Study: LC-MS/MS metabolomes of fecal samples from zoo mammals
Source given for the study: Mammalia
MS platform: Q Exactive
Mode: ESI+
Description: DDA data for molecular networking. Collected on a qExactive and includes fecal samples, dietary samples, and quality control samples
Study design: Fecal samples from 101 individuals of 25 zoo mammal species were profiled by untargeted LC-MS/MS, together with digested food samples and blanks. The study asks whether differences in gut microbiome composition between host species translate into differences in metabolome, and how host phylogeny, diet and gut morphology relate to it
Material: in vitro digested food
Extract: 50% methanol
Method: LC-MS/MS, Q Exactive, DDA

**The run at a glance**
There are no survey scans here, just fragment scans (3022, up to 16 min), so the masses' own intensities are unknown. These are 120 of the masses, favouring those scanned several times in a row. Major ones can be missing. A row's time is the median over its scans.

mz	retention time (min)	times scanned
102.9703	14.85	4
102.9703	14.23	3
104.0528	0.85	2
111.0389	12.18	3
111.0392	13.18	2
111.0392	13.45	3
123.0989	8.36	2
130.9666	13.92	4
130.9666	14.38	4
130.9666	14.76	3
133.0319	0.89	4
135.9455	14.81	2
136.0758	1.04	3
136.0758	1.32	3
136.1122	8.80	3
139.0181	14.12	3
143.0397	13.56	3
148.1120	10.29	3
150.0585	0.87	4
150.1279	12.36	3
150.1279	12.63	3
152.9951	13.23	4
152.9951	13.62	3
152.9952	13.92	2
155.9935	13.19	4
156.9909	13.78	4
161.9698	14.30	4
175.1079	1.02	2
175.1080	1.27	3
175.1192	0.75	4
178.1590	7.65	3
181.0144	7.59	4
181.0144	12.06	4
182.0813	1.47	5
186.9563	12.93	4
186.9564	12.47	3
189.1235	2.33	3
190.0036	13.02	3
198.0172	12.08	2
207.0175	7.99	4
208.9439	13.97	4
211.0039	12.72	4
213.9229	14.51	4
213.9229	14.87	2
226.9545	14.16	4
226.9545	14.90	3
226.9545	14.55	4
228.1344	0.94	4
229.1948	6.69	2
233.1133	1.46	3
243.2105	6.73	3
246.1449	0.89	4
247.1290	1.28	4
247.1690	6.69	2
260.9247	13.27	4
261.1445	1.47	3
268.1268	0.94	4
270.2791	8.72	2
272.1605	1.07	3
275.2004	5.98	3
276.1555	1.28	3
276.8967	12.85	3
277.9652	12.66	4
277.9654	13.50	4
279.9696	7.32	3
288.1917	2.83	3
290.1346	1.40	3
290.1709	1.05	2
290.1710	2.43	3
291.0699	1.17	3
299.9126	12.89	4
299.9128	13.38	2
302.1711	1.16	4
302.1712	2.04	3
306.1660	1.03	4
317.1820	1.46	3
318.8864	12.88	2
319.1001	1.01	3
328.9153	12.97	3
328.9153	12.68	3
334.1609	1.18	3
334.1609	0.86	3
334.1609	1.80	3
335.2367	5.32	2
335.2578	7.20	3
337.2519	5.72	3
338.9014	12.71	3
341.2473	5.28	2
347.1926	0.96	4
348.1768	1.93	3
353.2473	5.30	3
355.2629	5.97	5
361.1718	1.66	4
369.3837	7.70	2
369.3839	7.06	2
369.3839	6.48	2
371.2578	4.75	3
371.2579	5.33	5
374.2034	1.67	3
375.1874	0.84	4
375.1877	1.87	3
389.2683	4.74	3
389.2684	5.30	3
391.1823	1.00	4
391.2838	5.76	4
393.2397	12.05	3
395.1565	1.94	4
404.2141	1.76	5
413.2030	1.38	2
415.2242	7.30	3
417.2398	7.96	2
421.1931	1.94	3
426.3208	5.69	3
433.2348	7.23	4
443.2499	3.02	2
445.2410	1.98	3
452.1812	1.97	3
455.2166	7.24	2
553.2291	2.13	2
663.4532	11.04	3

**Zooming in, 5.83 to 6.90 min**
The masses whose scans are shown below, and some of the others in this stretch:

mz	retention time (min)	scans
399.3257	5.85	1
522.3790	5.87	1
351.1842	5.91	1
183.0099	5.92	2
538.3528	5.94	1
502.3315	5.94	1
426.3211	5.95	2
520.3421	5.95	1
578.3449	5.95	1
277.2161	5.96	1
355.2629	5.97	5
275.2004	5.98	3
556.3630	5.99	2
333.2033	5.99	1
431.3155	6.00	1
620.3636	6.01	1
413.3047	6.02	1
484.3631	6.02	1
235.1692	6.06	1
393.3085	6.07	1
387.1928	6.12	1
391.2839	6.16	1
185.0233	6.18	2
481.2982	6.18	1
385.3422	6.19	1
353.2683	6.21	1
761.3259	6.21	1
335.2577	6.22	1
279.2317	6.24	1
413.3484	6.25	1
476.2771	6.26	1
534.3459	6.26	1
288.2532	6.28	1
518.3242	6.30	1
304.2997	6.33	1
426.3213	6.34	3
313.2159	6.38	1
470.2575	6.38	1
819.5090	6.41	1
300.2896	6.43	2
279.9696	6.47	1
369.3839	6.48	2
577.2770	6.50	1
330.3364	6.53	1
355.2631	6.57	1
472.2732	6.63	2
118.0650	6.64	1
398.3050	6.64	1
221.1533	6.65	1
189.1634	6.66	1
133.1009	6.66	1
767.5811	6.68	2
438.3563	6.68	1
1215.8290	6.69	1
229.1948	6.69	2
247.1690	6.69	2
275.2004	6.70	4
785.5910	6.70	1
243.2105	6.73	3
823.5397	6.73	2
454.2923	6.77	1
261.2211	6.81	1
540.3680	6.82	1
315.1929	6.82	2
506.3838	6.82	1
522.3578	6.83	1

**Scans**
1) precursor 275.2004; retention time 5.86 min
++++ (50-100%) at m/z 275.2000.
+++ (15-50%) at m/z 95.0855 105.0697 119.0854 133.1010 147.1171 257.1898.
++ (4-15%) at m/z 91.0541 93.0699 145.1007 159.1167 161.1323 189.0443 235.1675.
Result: The ion is C18H27O2+. Estimated probability 1.00.
Fragment ions: 91.0541: C7H7+; 93.0699: C7H9+; 95.0855: C7H11+; 105.0697: C8H9+; 119.0854: C9H11+; 133.1010: C10H13+; 145.1007: C11H13+; 147.1171: C11H15+; 159.1167: C12H15+; 161.1323: C12H17+; 257.1898: C18H25O+ loss of H2O; 275.2000: precursor

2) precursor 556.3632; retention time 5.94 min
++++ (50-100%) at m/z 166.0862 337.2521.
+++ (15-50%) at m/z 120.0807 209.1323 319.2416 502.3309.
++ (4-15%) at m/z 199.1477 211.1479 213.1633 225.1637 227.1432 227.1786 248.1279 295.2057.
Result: C33H49NO6, seen as [M+H]+. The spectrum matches Phe-CA, CC(CCC(=O)NC(Cc1ccccc1)C(=O)O)C1CCC2C3C(O)CC4CC(O)CCC4(C)C3CC(O)C12C (MSI level 2).
Fragment ions: 120.0807: C8H10N+ phenylalanine immonium; 166.0862: C9H12NO2+; 199.1477: C15H19+; 209.1323: C16H17+; 211.1479: C16H19+; 213.1633: C16H21+; 225.1637: C17H21+; 227.1432: C16H19O+; 227.1786: C17H23+; 248.1279: C14H18NO3+; 295.2057: C21H27O+; 319.2416: C24H31+; 337.2521: C24H33O+; 502.3309: C33H44NO3+ loss of 3 H2O

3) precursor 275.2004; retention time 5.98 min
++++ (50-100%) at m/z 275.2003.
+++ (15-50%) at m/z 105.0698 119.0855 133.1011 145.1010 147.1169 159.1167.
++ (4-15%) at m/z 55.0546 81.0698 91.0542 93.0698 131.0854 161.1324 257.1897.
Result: The ion is C18H27O2+. Estimated probability 1.00.
Fragment ions: 55.0546: C4H7+; 81.0698: C6H9+; 91.0542: C7H7+; 93.0698: C7H9+; 105.0698: C8H9+; 119.0855: C9H11+; 131.0854: C10H11+; 133.1011: C10H13+; 145.1010: C11H13+; 147.1169: C11H15+; 159.1167: C12H15+; 161.1324: C12H17+; 257.1897: C18H25O+ loss of H2O; 275.2003: precursor

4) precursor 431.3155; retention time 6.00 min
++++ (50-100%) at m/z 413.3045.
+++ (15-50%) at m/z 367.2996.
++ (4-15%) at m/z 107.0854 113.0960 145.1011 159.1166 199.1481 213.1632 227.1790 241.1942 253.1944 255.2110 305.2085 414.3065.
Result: The ion is C27H43O4+. Estimated probability 1.00.
Fragment ions: 107.0854: C8H11+; 113.0960: C7H13O+; 145.1011: C11H13+; 159.1166: C12H15+; 199.1481: C15H19+; 213.1632: C16H21+; 227.1790: C17H23+; 241.1942: C18H25+; 253.1944: C19H25+; 255.2110: C19H27+; 367.2996: C26H39O+ loss of CH2O2 + H2O; 413.3045: C27H41O3+ loss of H2O

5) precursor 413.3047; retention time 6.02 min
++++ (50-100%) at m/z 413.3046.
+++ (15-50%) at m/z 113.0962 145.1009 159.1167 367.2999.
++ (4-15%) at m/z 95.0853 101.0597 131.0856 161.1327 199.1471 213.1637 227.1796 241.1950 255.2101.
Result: The ion is C27H41O3+. Estimated probability 1.00. Likely class: Steroids and steroid derivatives.
Fragment ions: 95.0853: C7H11+; 101.0597: C5H9O2+; 113.0962: C7H13O+; 131.0856: C10H11+; 145.1009: C11H13+; 159.1167: C12H15+; 161.1327: C12H17+; 199.1471: C15H19+; 213.1637: C16H21+; 227.1796: C17H23+; 241.1950: C18H25+; 255.2101: C19H27+; 367.2999: C26H39O+ loss of CH2O2; 413.3046: precursor

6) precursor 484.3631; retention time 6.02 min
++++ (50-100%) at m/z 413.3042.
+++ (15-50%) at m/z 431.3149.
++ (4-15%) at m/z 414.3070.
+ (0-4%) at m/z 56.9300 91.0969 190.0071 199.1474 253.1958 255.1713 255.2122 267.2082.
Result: Ion C27H50NO6+, likely [M+NH4]+ of C27H46O6; structure open. Estimated probability 0.92. Likely class: Steroids and steroid derivatives.
Ranked candidates for C27H46O6 [M+NH4]+: 24% CC(CCC(O)C(C)C(=O)O)C1CCC2C3C(O)CC4CC(O)CCC4(C)C3CC(O)C12C; 13% CC(CCCC(CO)C(=O)O)C1CCC2C3C(O)CC4CC(O)CCC4(C)C3CC(O)C12C; 4% CC(CC(O)CC(C)C1CCC2C3C(O)CC4CC(O)CCC4(C)C3CC(O)C12C)C(=O)O; 3% CC(CCCC(C)C1CCC2C3C(O)CC4CC(O)C(O)CC4(C)C3CC(O)C12C)C(=O)O; 56% other
Fragment ions: 413.3042: C27H41O3+; 431.3149: C27H43O4+ loss of 2 H2O + NH3

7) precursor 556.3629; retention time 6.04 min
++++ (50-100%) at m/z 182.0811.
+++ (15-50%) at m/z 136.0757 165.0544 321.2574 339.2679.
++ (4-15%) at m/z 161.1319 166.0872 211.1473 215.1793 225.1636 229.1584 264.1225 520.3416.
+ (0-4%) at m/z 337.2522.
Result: [M+H]+ of C33H49NO6: Tyr-DCA, CC(CCC(=O)NC(Cc1ccc(O)cc1)C(=O)O)C1CCC2C3CCC4CC(O)CCC4(C)C3CC(O)C12C, or an isomer much like it. Estimated probability 0.93. Likely class: Steroids and steroid derivatives.
Ranked candidates for C33H49NO6 [M+H]+: 21% Tyr-DCA, CC(CCC(=O)NC(Cc1ccc(O)cc1)C(=O)O)C1CCC2C3CCC4CC(O)CCC4(C)C3CC(O)C12C; 79% other
Fragment ions: 136.0757: C8H10NO+; 161.1319: C12H17+; 165.0544: C9H9O3+; 166.0872: C9H12NO2+; 182.0811: C9H12NO3+; 211.1473: C16H19+; 215.1793: C16H23+; 225.1636: C17H21+; 229.1584: C16H21O+; 264.1225: C14H18NO4+; 321.2574: C24H33+; 339.2679: C24H35O+; 520.3416: C33H46NO4+ loss of 2 H2O

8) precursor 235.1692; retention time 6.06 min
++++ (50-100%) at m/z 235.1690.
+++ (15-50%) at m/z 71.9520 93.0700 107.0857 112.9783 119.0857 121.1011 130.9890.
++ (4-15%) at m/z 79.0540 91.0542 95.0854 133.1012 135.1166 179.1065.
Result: The ion is C15H23O2+. Estimated probability 1.00.
Fragment ions: 79.0540: C6H7+; 91.0542: C7H7+; 93.0700: C7H9+; 95.0854: C7H11+; 107.0857: C8H11+; 119.0857: C9H11+; 121.1011: C9H13+; 133.1012: C10H13+; 135.1166: C10H15+; 179.1065: C11H15O2+ loss of C4H8; 235.1690: precursor

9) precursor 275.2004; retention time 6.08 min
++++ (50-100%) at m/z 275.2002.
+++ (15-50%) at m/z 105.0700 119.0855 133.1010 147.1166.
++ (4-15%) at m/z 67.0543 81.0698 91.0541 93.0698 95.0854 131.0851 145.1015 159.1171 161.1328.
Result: The ion is C18H27O2+. Estimated probability 1.00.
Fragment ions: 67.0543: C5H7+; 81.0698: C6H9+; 91.0541: C7H7+; 93.0698: C7H9+; 95.0854: C7H11+; 105.0700: C8H9+; 119.0855: C9H11+; 131.0851: C10H11+; 133.1010: C10H13+; 145.1015: C11H13+; 147.1166: C11H15+; 159.1171: C12H15+; 161.1328: C12H17+; 275.2002: precursor

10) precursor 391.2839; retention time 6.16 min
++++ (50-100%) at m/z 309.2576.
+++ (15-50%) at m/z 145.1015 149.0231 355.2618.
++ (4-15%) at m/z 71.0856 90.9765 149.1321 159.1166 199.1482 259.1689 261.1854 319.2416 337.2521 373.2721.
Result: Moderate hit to 12-Ketolithocholic acid, C12(C)CCC(O)CC1CCC1C2CC(=O)C2(C)C(C(C)CCC(=O)O)CCC12; C24H38O4 as [M+H]+. The formula is firmer than the structure.
Fragment ions: 145.1015: C11H13+; 149.0231: C8H5O3+; 149.1321: C11H17+; 159.1166: C12H15+; 199.1482: C15H19+; 259.1689: C17H23O2+; 261.1854: C17H25O2+; 309.2576: C23H33+; 319.2416: C24H31+; 337.2521: C24H33O+ loss of 3 H2O; 355.2618: C24H35O2+ loss of 2 H2O

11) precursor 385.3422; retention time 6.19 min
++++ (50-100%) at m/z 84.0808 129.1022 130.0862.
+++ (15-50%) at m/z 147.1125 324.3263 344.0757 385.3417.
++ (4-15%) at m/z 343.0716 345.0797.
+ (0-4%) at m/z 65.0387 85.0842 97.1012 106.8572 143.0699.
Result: Formula C22H44N2O3, ion [M+H]+. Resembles Lys-C16:0 (CCCCCCCCCCCCCCCC(=O)NC(CCCCN)C(=O)O) but not peak for peak; possibly an isomer. Alternative with the same formula: CCCCCCCCCCCCCCCC(=O)NCCCCC(N)C(=O)O.
Fragment ions: 84.0808: C5H10N+; 97.1012: C7H13+; 129.1022: C6H13N2O+; 130.0862: C6H12NO2+; 147.1125: C6H15N2O2+; 385.3417: precursor

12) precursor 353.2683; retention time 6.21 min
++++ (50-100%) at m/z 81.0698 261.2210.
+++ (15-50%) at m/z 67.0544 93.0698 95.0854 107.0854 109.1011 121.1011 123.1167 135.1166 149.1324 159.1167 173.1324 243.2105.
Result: [M+H]+ of MG 18:3, C21H36O4. Estimated probability 0.93.
Fragment ions: 67.0544: C5H7+; 81.0698: C6H9+; 93.0698: C7H9+; 95.0854: C7H11+; 107.0854: C8H11+; 109.1011: C8H13+; 121.1011: C9H13+; 123.1167: C9H15+; 135.1166: C10H15+; 149.1324: C11H17+; 159.1167: C12H15+; 173.1324: C13H17+; 243.2105: C18H27+; 261.2210: C18H29O+ loss of C3H8O3

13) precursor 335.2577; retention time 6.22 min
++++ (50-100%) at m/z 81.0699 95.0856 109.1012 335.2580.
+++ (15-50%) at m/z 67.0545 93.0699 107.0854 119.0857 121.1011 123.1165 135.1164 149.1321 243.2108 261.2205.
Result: Elutes with scan 12, and the two masses fit one molecule, C21H36O4, as [M+H]+ there and [M+H-H2O]+ here. That would make the ion C21H35O3+.
Fragment ions: 67.0545: C5H7+; 81.0699: C6H9+; 93.0699: C7H9+; 95.0856: C7H11+; 107.0854: C8H11+; 109.1012: C8H13+; 119.0857: C9H11+; 121.1011: C9H13+; 123.1165: C9H15+; 135.1164: C10H15+; 149.1321: C11H17+; 243.2108: C18H27+ loss of C3H8O3; 261.2205: C18H29O+ loss of C3H6O2; 335.2580: precursor

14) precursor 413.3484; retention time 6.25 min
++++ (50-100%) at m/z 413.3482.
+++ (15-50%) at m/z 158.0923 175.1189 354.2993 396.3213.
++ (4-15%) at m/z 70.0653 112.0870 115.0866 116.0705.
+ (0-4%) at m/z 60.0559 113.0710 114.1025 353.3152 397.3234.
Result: Neutral formula C22H44N4O3 ([M+H]+); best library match C16:0 N-Acyl Arginine, SMILES CCCCCCCCCCCCCCCC(=O)NC(CCCN=C(N)N)C(=O)O. The spectrum does not place double bonds or branches.
Fragment ions: 70.0653: C4H8N+; 112.0870: C5H10N3+; 113.0710: C5H9N2O+; 114.1025: C5H12N3+; 115.0866: C5H11N2O+; 116.0705: C5H10NO2+; 158.0923: C6H12N3O2+; 175.1189: C6H15N4O2+; 353.3152: C21H41N2O2+ loss of CH4N2O; 354.2993: C21H40NO3+ loss of CH5N3; 396.3213: C22H42N3O3+ loss of NH3; 413.3482: precursor

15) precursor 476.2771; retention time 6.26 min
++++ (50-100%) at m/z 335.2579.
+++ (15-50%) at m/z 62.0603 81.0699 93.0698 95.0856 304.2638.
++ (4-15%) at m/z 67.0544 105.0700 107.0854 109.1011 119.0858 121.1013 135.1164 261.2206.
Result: LPE 18:3, C23H42NO7P, [M+H]+; lysophosphatidylethanolamine by its class-specific fragments.
Fragment ions: 62.0603: C2H8NO+; 67.0544: C5H7+; 81.0699: C6H9+; 93.0698: C7H9+; 95.0856: C7H11+; 105.0700: C8H9+; 107.0854: C8H11+; 109.1011: C8H13+; 119.0858: C9H11+; 121.1013: C9H13+; 135.1164: C10H15+; 261.2206: C18H29O+; 304.2638: C20H34NO+; 335.2579: C21H35O3+

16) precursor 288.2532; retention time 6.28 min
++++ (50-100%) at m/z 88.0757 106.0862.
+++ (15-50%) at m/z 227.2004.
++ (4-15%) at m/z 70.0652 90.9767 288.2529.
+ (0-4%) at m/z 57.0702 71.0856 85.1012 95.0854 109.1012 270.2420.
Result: [M+H]+ of Lauryl diethanolamide (C16H33NO3); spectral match. CCCCCCCCCCCC(=O)N(CCO)CCO The spectrum does not place double bonds or branches.
Fragment ions: 70.0652: C4H8N+; 71.0856: C5H11+; 85.1012: C6H13+; 88.0757: C4H10NO+; 95.0854: C7H11+; 106.0862: C4H12NO2+; 109.1012: C8H13+; 227.2004: C14H27O2+ loss of C2H7NO; 270.2420: C16H32NO2+ loss of H2O; 288.2529: precursor

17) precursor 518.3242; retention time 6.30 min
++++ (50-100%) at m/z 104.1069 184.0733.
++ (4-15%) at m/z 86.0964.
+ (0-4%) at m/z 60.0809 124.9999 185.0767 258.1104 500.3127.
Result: Fragments are those of a lysophosphatidylcholine. Mass fits LPC 18:3, C26H48NO7P, as [M+H]+. Double-bond position and branching are not determined.
Fragment ions: 86.0964: C5H12N+; 104.1069: C5H14NO+; 184.0733: C5H15NO4P+

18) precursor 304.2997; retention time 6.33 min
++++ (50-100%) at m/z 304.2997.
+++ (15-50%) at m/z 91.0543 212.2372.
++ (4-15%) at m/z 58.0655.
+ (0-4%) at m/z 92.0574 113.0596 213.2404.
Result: [M]+ of C21H38N: Benzododecinium, CCCCCCCCCCCC[N+](C)(C)Cc1ccccc1, or an isomer much like it. Estimated probability 0.95.
Ranked candidates for C21H38N [M]+: 48% Benzododecinium, CCCCCCCCCCCC[N+](C)(C)Cc1ccccc1; 52% other
Fragment ions: 58.0655: C3H8N+; 91.0543: C7H7+; 212.2372: C14H30N+ loss of C7H8; 304.2997: precursor

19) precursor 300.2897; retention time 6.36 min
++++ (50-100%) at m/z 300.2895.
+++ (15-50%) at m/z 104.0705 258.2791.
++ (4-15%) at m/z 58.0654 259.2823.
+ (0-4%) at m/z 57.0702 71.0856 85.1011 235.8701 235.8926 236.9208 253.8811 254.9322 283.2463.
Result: The ion is C18H38NO2+. Estimated probability 1.00.
Fragment ions: 57.0702: C4H9+; 58.0654: C3H8N+; 71.0856: C5H11+; 85.1011: C6H13+; 104.0705: C4H10NO2+; 258.2791: C16H36NO+ loss of C2H2O; 300.2895: precursor

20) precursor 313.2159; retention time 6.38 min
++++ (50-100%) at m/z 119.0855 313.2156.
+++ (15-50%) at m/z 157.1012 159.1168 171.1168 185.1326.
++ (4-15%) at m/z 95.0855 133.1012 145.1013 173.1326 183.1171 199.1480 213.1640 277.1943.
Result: The ion is C21H29O2+. Estimated probability 0.95.
Fragment ions: 95.0855: C7H11+; 119.0855: C9H11+; 133.1012: C10H13+; 145.1013: C11H13+; 157.1012: C12H13+; 159.1168: C12H15+; 171.1168: C13H15+; 173.1326: C13H17+; 183.1171: C14H15+; 185.1326: C14H17+; 199.1480: C15H19+; 213.1640: C16H21+; 277.1943: C21H25+ loss of 2 H2O; 313.2156: precursor

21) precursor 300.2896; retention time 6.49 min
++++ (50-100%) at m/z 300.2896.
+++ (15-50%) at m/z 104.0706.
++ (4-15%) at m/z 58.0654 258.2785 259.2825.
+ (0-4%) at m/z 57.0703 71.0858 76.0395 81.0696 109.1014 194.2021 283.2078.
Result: The ion is C18H38NO2+. Estimated probability 1.00.
Fragment ions: 57.0703: C4H9+; 58.0654: C3H8N+; 71.0858: C5H11+; 76.0395: C2H6NO2+; 81.0696: C6H9+; 104.0706: C4H10NO2+; 109.1014: C8H13+; 258.2785: C16H36NO+ loss of C2H2O; 300.2896: precursor

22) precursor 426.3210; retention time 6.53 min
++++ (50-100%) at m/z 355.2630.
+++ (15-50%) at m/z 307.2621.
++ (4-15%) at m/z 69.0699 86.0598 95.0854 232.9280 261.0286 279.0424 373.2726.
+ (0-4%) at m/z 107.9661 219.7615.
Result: The ion is C24H44NO5+. Estimated probability 1.00.
Fragment ions: 69.0699: C5H9+; 95.0854: C7H11+; 307.2621: C20H35O2+; 355.2630: C24H35O2+; 373.2726: C24H37O3+ loss of 2 H2O + NH3

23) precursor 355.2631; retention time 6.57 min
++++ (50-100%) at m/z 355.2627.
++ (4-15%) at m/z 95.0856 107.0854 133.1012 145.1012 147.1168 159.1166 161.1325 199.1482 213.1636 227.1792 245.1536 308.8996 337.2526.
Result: The ion is C24H35O2+. Possibly formed in the source. Estimated probability 1.00.
Fragment ions: 95.0856: C7H11+; 107.0854: C8H11+; 133.1012: C10H13+; 145.1012: C11H13+; 147.1168: C11H15+; 159.1166: C12H15+; 161.1325: C12H17+; 199.1482: C15H19+; 213.1636: C16H21+; 227.1792: C17H23+; 245.1536: C16H21O2+; 337.2526: C24H33O+ loss of H2O; 355.2627: precursor

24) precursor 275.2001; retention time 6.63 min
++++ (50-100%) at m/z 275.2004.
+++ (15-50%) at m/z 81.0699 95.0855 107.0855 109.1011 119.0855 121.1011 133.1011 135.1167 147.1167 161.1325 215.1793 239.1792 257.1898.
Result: The ion is C18H27O2+. Estimated probability 1.00.
Fragment ions: 81.0699: C6H9+; 95.0855: C7H11+; 107.0855: C8H11+; 109.1011: C8H13+; 119.0855: C9H11+; 121.1011: C9H13+; 133.1011: C10H13+; 135.1167: C10H15+; 147.1167: C11H15+; 161.1325: C12H17+; 215.1793: C16H23+ loss of C2H4O2; 239.1792: C18H23+ loss of 2 H2O; 257.1898: C18H25O+ loss of H2O; 275.2004: precursor

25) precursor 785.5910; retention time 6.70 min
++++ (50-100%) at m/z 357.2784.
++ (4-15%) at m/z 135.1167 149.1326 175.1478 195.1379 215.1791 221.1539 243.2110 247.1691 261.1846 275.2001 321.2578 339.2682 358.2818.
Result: The ion is C48H81O8+. Estimated probability 1.00.
Fragment ions: 135.1167: C10H15+; 149.1326: C11H17+; 175.1478: C13H19+; 195.1379: C12H19O2+; 215.1791: C16H23+; 221.1539: C14H21O2+; 243.2110: C18H27+; 247.1691: C16H23O2+; 261.1846: C17H25O2+; 275.2001: C18H27O2+; 321.2578: C24H33+; 339.2682: C24H35O+; 357.2784: C24H37O2+

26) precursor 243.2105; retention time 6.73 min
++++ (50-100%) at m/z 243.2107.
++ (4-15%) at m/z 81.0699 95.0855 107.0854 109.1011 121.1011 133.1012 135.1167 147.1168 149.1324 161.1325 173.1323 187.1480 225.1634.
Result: The ion is C18H27+. Estimated probability 1.00.
Fragment ions: 81.0699: C6H9+; 95.0855: C7H11+; 107.0854: C8H11+; 109.1011: C8H13+; 121.1011: C9H13+; 133.1012: C10H13+; 135.1167: C10H15+; 147.1168: C11H15+ loss of C7H12; 149.1324: C11H17+ loss of C7H10; 161.1325: C12H17+ loss of C6H10; 173.1323: C13H17+ loss of C5H10; 187.1480: C14H19+ loss of C4H8; 243.2107: precursor

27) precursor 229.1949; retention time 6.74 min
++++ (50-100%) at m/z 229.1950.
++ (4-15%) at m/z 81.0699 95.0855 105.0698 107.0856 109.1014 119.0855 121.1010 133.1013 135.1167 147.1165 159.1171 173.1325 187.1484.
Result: The ion is C17H25+. Estimated probability 0.99.
Fragment ions: 81.0699: C6H9+; 95.0855: C7H11+; 105.0698: C8H9+; 107.0856: C8H11+; 109.1014: C8H13+; 119.0855: C9H11+; 121.1010: C9H13+; 133.1013: C10H13+ loss of C7H12; 135.1167: C10H15+ loss of C7H10; 147.1165: C11H15+ loss of C6H10; 159.1171: C12H15+ loss of C5H10; 173.1325: C13H17+ loss of C4H8; 187.1484: C14H19+ loss of C3H6; 229.1950: precursor

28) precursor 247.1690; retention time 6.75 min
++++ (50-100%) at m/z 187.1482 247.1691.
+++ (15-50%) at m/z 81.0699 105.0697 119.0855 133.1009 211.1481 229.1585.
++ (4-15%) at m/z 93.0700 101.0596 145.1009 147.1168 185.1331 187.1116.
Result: The ion is C16H23O2+. Estimated probability 1.00.
Fragment ions: 81.0699: C6H9+; 93.0700: C7H9+; 101.0596: C5H9O2+; 105.0697: C8H9+; 119.0855: C9H11+; 133.1009: C10H13+; 145.1009: C11H13+; 147.1168: C11H15+; 185.1331: C14H17+ loss of C2H6O2; 187.1116: C13H15O+ loss of C3H8O; 187.1482: C14H19+ loss of C2H4O2; 211.1481: C16H19+ loss of 2 H2O; 229.1585: C16H21O+ loss of H2O; 247.1691: precursor

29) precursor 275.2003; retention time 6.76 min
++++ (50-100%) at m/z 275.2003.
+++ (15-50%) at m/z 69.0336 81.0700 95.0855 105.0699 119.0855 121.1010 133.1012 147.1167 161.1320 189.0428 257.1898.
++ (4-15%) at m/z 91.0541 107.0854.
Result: The ion is C18H27O2+. Estimated probability 1.00.
Fragment ions: 69.0336: C4H5O+; 81.0700: C6H9+; 91.0541: C7H7+; 95.0855: C7H11+; 105.0699: C8H9+; 107.0854: C8H11+; 119.0855: C9H11+; 121.1010: C9H13+; 133.1012: C10H13+; 147.1167: C11H15+; 161.1320: C12H17+; 257.1898: C18H25O+ loss of H2O; 275.2003: precursor

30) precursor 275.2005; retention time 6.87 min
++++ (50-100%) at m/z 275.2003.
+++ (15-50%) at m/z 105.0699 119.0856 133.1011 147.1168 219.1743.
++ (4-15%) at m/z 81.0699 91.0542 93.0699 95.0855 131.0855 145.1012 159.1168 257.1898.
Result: The ion is C18H27O2+. Estimated probability 1.00.
Fragment ions: 81.0699: C6H9+; 91.0542: C7H7+; 93.0699: C7H9+; 95.0855: C7H11+; 105.0699: C8H9+; 119.0856: C9H11+; 131.0855: C10H11+; 133.1011: C10H13+; 145.1012: C11H13+; 147.1168: C11H15+; 159.1168: C12H15+; 219.1743: C15H23O+ loss of C3H4O; 257.1898: C18H25O+ loss of H2O; 275.2003: precursor

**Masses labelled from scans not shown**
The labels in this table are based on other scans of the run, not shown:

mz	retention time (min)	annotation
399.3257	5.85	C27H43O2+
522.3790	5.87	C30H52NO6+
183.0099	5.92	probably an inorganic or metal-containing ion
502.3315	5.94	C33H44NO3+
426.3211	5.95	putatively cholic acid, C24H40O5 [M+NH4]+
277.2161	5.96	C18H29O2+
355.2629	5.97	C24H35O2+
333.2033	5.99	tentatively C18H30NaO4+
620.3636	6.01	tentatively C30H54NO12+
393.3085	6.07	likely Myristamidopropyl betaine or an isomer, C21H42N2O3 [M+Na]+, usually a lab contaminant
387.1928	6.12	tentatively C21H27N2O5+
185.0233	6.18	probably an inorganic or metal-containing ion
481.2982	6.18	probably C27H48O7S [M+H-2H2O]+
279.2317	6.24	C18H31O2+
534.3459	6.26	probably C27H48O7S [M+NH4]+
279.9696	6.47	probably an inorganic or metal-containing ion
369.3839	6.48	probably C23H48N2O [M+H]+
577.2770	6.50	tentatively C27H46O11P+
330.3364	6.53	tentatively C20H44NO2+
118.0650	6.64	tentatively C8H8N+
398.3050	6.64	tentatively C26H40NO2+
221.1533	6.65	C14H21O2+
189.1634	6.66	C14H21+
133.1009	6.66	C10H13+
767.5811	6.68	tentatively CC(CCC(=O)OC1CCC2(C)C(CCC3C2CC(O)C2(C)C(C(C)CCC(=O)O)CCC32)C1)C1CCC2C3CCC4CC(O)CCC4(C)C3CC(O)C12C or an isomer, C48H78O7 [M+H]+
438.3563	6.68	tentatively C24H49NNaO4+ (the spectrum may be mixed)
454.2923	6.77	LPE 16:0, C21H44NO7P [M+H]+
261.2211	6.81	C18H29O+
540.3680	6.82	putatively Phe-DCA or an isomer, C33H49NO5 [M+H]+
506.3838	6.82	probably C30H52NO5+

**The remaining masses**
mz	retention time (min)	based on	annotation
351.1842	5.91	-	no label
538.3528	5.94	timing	probably [M+H-H2O]+ of the molecule that gives 556.3630 (putatively Phe-CA)
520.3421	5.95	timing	probably [M+H-2H2O]+ of the molecule that gives 556.3630 (putatively Phe-CA)
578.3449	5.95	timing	probably [M+Na]+ of the molecule that gives 556.3630 (putatively Phe-CA)
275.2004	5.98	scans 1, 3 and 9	C18H27O2+
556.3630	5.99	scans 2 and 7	putatively Phe-CA, C33H49NO6 [M+H]+
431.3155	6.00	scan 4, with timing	probably [M+H-2H2O]+ of the molecule that gives 484.3631 (C27H46O6)
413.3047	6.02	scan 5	C27H41O3+
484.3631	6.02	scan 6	probably C27H46O6 [M+NH4]+
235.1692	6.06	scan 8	C15H23O2+
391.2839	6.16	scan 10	tentatively 12-Ketolithocholic acid or an isomer, C24H38O4 [M+H]+
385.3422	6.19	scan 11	tentatively Lys-C16:0 or an isomer, C22H44N2O3 [M+H]+
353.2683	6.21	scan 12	MG 18:3, C21H36O4 [M+H]+
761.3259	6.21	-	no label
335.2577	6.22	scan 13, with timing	probably [M+H-H2O]+ of the molecule that gives 353.2683 (MG 18:3)
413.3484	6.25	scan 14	putatively C16:0 N-Acyl Arginine or an isomer, C22H44N4O3 [M+H]+
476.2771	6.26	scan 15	LPE 18:3, C23H42NO7P [M+H]+
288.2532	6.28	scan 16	putatively Lauryl diethanolamide or an isomer, C16H33NO3 [M+H]+, usually a lab contaminant
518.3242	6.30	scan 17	LPC 18:3, C26H48NO7P [M+H]+
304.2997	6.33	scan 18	Benzododecinium or an isomer, C21H38N [M]+, usually a lab contaminant
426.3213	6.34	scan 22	C24H44NO5+
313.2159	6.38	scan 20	C21H29O2+
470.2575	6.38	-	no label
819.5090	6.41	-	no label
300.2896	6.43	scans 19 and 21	C18H38NO2+
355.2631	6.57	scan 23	C24H35O2+
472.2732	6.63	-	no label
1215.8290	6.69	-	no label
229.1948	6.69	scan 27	C17H25+
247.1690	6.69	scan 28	C16H23O2+
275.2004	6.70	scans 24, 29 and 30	C18H27O2+
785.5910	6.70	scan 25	C48H81O8+
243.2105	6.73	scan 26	C18H27+
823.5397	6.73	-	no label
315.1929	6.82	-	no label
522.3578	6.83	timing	probably [M+H-H2O]+ of the molecule that gives 540.3680 (putatively Phe-DCA or an isomer)

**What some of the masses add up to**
- At 5.99 min, 4 masses probably come from one molecule, putatively Phe-CA (C33H49NO6): 556.3630 [M+H]+, 578.3449 [M+Na]+, 538.3528 [M+H-H2O]+ and 520.3421 [M+H-2H2O]+.
- At 6.02 min, 2 masses probably come from one molecule, C27H46O6: 484.3631 [M+NH4]+ and 431.3155 [M+H-2H2O]+.
- At 6.21 min, 2 masses probably come from one molecule, MG 18:3 (C21H36O4): 353.2683 [M+H]+ and 335.2577 [M+H-H2O]+.
- At 6.82 min, 2 masses probably come from one molecule, putatively Phe-DCA or an isomer (C33H49NO5): 540.3680 [M+H]+ and 522.3578 [M+H-H2O]+.